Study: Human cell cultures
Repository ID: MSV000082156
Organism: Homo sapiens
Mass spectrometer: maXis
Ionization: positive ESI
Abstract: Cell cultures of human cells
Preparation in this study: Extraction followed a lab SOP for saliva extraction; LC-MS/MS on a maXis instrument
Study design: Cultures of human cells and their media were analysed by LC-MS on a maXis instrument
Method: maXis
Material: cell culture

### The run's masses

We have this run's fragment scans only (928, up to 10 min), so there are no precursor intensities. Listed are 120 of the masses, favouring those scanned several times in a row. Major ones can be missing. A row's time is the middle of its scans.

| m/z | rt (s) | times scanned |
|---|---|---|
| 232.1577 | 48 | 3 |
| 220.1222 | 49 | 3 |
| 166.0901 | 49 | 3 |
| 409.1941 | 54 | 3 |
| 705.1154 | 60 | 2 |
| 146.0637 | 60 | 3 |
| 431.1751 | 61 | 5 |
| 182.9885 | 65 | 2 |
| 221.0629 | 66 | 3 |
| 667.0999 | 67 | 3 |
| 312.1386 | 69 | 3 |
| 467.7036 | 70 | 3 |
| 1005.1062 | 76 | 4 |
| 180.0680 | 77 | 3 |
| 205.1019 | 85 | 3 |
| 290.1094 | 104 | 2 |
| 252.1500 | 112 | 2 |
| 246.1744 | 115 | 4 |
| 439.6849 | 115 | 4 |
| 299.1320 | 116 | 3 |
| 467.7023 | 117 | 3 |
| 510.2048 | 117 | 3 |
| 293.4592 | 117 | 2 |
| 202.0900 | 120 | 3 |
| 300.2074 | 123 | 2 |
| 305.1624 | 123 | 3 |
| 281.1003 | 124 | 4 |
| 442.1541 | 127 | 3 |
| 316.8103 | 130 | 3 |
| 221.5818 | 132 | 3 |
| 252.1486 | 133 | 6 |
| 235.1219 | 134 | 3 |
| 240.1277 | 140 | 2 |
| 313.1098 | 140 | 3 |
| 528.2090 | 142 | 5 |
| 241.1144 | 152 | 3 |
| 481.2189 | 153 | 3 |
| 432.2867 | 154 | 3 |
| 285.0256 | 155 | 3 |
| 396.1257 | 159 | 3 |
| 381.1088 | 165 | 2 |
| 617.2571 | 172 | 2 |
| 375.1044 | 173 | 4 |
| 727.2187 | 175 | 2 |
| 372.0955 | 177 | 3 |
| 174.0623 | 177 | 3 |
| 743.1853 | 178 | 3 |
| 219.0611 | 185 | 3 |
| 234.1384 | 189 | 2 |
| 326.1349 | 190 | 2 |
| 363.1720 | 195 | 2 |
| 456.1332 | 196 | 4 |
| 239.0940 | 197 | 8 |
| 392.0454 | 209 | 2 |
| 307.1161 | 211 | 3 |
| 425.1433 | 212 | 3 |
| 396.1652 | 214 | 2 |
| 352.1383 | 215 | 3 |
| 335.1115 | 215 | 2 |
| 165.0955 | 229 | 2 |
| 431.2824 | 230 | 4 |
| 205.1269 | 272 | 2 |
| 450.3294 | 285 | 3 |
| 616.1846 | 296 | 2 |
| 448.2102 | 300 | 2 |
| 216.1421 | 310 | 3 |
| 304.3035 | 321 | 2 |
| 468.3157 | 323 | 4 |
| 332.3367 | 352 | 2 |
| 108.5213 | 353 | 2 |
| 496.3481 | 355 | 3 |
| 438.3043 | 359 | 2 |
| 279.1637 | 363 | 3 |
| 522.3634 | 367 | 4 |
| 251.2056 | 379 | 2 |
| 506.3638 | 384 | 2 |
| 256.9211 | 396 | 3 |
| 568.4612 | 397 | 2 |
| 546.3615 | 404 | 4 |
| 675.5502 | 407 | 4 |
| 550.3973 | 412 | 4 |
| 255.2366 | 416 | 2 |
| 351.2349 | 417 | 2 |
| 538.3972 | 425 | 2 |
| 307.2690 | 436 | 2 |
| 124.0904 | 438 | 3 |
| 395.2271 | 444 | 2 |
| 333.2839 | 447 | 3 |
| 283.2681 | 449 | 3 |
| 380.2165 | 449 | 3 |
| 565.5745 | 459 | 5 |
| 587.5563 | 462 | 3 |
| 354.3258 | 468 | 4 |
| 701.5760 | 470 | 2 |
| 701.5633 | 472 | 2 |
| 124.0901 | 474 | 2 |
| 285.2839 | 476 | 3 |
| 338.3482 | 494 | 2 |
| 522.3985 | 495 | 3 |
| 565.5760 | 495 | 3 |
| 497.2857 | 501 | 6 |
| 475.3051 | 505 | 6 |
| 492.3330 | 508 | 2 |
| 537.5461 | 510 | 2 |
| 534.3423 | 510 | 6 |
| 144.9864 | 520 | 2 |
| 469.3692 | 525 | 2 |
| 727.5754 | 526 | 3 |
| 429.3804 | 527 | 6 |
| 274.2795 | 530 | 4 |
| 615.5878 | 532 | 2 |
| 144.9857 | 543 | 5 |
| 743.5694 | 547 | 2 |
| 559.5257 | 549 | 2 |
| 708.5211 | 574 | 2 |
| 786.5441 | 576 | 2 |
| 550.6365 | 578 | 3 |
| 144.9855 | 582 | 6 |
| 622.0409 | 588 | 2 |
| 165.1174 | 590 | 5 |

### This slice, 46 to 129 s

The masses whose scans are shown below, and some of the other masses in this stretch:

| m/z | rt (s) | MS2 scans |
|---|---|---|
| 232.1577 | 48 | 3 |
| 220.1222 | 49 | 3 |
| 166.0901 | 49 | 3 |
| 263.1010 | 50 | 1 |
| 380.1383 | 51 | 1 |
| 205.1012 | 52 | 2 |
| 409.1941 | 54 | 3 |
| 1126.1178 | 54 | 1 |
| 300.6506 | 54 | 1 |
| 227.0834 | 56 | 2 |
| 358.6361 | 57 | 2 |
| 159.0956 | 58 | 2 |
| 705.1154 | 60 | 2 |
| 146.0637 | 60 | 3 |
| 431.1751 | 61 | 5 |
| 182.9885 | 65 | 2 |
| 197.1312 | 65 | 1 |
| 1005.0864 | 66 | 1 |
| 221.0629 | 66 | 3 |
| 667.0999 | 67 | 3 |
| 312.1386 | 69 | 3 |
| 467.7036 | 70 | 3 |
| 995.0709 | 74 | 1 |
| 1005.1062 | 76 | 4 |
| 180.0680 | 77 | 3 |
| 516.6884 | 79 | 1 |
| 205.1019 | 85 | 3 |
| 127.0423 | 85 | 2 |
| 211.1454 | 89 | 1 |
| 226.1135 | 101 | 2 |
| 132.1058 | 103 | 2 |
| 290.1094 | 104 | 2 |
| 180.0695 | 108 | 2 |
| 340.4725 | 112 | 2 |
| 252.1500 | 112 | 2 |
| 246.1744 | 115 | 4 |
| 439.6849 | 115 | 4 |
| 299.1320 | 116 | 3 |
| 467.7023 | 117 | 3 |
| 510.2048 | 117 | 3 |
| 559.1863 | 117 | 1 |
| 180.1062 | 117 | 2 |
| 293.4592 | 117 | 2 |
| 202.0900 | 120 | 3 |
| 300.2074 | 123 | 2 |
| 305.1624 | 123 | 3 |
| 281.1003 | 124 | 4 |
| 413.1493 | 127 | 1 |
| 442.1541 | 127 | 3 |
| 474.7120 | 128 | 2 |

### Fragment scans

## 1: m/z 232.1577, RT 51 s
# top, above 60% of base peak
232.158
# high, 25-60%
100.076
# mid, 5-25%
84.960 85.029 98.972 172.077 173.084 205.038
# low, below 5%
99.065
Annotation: Ion formula probably C11H22NO4+. This scan alone may not settle the call.

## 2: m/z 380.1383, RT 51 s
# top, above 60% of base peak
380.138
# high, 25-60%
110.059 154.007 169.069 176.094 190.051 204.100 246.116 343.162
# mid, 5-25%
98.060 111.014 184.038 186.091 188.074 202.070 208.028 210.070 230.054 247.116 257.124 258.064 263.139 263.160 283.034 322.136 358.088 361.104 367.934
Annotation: Tentative formulas, best first: C15H26NO8S+ 0.16.

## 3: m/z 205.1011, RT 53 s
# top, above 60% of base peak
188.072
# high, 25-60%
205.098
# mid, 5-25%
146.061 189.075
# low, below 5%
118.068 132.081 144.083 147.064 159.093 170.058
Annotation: Likely Tryptophan, NC(Cc1c[nH]c2ccccc12)C(=O)O (C11H12N2O2, [M+H]+). Likely class: Indoles and derivatives.
Fragment ions:
  144.083 C10H10N+ (loss of CH3NO2)
  146.061 C9H8NO+ (loss of C2H5NO)
  159.093 C10H11N2+ tryptophan immonium
  188.072 C11H10NO2+ (loss of NH3)
  205.098 precursor
Structure candidates for C11H12N2O2 [M+H]+, most likely first:
  0.84 Tryptophan, NC(Cc1c[nH]c2ccccc12)C(=O)O
  0.16 something else

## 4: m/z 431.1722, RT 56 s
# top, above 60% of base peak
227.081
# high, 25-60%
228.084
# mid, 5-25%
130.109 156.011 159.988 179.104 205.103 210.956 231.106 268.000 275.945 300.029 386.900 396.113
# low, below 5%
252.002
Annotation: The ion is C22H24N4NaO4+. This scan alone may not settle the call.
Fragment ions:
  205.103 C16H13+
  231.106 C6H16N4NaO4+

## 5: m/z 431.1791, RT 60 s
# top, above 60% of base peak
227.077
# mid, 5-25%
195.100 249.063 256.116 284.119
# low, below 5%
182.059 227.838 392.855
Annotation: Tentative formulas, best first: C21H27N4O4S+ 0.12.

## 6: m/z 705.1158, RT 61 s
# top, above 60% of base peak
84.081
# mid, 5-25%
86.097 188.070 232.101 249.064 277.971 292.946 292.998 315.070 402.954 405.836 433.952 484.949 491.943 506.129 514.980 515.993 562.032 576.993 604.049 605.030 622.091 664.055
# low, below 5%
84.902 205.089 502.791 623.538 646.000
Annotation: Small ions: 86.097 C5H12N+, 84.081 C5H10N+. Often a marker: 84.081 (lysine or pipecolate immonium); isomers are possible.

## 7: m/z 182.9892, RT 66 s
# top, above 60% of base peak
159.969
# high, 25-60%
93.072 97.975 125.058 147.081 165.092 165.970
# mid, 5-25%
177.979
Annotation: Ion formula probably C9H4NaOS+. This scan alone may not settle the call. Some main peaks are unassigned, so the spectrum may be mixed.

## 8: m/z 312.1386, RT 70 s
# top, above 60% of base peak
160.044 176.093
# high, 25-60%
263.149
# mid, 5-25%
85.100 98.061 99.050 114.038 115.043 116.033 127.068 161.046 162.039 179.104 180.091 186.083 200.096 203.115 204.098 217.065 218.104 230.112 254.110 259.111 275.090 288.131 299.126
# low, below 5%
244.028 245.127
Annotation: Tentative formulas, best first: C14H22N3O3S+ 0.10. Small ions: 85.100 C6H13+.

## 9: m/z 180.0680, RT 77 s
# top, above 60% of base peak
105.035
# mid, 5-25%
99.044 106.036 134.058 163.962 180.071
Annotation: Ion formula probably C9H10NO3+.
Fragment ions:
  99.044 C5H7O2+ (loss of C4H3NO)
  105.035 C7H5O+ (loss of C2H5NO2)

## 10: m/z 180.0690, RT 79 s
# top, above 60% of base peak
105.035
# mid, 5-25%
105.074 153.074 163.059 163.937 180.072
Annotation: Ion formula probably C9H10NO3+. This scan alone may not settle the call.
Fragment ions:
  105.035 C7H5O+ (loss of C2H5NO2)

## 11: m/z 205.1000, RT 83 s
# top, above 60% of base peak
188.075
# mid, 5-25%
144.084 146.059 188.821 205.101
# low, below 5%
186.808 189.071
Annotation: Ion formula probably C11H13N2O2+. This scan alone may not settle the call.

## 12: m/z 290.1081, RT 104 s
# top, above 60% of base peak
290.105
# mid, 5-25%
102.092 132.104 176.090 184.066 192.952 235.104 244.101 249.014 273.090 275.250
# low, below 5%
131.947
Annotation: Precursor loses CH2O2 to 244.101. Small ions: 132.104 C6H14NO2+.

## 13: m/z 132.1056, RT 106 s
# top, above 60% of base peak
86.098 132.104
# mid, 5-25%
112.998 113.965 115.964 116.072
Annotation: Small ions: 116.072 C5H10NO2+.

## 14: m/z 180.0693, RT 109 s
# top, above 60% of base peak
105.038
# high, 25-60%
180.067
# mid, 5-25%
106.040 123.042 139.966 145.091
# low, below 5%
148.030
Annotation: Tentative formulas, best first: C6H14NO3S+ 0.24.

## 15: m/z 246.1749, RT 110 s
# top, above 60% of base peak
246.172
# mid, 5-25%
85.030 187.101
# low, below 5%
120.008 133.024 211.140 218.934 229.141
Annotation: Precursor loses C3H9N to 187.101.

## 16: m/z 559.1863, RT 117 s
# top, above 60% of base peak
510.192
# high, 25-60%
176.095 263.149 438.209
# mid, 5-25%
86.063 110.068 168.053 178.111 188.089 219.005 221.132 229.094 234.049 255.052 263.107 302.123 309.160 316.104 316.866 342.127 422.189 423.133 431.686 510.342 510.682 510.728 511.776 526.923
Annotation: Tentative formulas, best first: C24H32N4NaO8S+ 0.13.

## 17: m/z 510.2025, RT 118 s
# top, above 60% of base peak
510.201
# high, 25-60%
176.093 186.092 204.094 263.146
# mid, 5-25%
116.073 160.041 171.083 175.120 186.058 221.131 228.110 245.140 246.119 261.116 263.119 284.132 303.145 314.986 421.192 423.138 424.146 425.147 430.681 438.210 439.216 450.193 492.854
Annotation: Precursor loses C12H20O10 to 186.092. Small ions: 116.073 C5H10NO2+.

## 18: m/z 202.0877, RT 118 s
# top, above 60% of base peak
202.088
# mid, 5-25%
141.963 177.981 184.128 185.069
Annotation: Ion formula probably C12H12NO2+.

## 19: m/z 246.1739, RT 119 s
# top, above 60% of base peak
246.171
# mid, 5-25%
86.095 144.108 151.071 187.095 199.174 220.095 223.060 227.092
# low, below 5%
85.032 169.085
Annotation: Ion formula probably C12H24NO4+. This scan alone may not settle the call.

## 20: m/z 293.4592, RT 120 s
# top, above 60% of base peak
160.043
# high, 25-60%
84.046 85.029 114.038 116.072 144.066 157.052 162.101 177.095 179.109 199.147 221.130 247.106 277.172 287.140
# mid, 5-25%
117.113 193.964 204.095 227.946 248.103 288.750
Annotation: Small ions: 84.046 C4H6NO+. Often a marker: 84.046 (glutamate or glutamine fragment); isomers are possible.

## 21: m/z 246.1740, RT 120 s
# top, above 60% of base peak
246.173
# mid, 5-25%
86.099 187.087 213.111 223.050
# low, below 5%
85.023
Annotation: Ion formula probably C12H24NO4+. This scan alone may not settle the call.

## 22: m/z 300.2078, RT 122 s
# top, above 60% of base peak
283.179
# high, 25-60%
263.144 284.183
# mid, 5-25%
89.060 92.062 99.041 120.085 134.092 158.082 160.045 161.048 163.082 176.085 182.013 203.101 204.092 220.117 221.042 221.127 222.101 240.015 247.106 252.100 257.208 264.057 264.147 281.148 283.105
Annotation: Precursor loses NH3 to 283.179. Small ions: 89.060 C4H9O2+.

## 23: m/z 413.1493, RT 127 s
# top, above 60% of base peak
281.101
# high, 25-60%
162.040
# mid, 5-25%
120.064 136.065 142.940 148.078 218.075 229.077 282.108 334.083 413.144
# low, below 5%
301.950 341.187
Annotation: Likely N6-Threonylcarbamoyladenosine, CC(O)C(NC(=O)Nc1ncnc2c1ncn2C1OC(CO)C(O)C1O)C(=O)O (C15H20N6O8, [M+H]+). Likely class: Purine nucleosides.
Fragment ions:
  148.078 C9H10NO+
  229.077 C4H13N4O7+
  281.101 C10H13N6O4+
  334.083 C13H12N5O6+
  413.144 precursor
Structure candidates for C15H20N6O8 [M+H]+, most likely first:
  0.73 N6-Threonylcarbamoyladenosine, CC(O)C(NC(=O)Nc1ncnc2c1ncn2C1OC(CO)C(O)C1O)C(=O)O
  0.27 something else

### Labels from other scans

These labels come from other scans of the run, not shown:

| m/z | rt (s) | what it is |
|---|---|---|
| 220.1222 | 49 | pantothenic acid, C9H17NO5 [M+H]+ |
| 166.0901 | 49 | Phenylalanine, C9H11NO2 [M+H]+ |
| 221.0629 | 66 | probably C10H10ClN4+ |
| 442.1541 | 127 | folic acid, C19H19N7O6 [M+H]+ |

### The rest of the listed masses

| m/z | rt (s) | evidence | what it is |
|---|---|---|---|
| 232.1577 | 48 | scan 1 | tentatively C11H22NO4+ |
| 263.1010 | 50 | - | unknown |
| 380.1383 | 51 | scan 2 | unknown |
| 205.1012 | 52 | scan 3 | likely Tryptophan, C11H12N2O2 [M+H]+ |
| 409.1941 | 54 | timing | probably [2M+H]+ of the molecule that gives 205.1012 (likely Tryptophan) |
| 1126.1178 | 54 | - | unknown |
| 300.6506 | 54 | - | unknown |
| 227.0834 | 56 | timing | probably [M+Na]+ of the molecule that gives 205.1012 (likely Tryptophan) |
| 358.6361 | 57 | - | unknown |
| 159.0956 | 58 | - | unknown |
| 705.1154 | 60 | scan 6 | unknown |
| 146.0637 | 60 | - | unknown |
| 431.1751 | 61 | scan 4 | probably C22H24N4NaO4+ |
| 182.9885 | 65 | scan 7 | tentatively C9H4NaOS+ (the spectrum may be mixed) |
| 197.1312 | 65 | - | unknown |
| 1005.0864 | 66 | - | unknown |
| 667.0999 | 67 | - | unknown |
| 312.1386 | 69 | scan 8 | unknown |
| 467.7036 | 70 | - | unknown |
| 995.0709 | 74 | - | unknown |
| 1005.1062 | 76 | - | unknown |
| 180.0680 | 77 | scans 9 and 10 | tentatively C9H10NO3+ |
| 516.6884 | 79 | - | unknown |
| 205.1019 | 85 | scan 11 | tentatively C11H13N2O2+ |
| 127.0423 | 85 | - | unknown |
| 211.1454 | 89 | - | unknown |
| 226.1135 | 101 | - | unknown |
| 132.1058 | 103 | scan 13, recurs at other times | unknown (perhaps background, or a peak's tail) |
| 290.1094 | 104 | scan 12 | unknown |
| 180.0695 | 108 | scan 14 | unknown |
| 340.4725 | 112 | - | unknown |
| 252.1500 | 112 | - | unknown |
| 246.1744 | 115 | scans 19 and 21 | tentatively C12H24NO4+ |
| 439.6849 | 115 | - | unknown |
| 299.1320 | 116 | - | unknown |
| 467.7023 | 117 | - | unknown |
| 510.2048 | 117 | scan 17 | unknown |
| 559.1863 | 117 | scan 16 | unknown |
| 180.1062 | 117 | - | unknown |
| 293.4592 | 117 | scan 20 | unknown |
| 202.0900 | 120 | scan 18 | tentatively C12H12NO2+ |
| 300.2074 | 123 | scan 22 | unknown |
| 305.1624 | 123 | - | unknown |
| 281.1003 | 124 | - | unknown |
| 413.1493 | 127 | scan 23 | likely N6-Threonylcarbamoyladenosine, C15H20N6O8 [M+H]+ |
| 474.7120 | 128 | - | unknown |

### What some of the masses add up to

- At 52 s, 3 masses probably come from one molecule, likely Tryptophan (C11H12N2O2): 205.1012 [M+H]+, 227.0834 [M+Na]+ and 409.1941 [2M+H]+.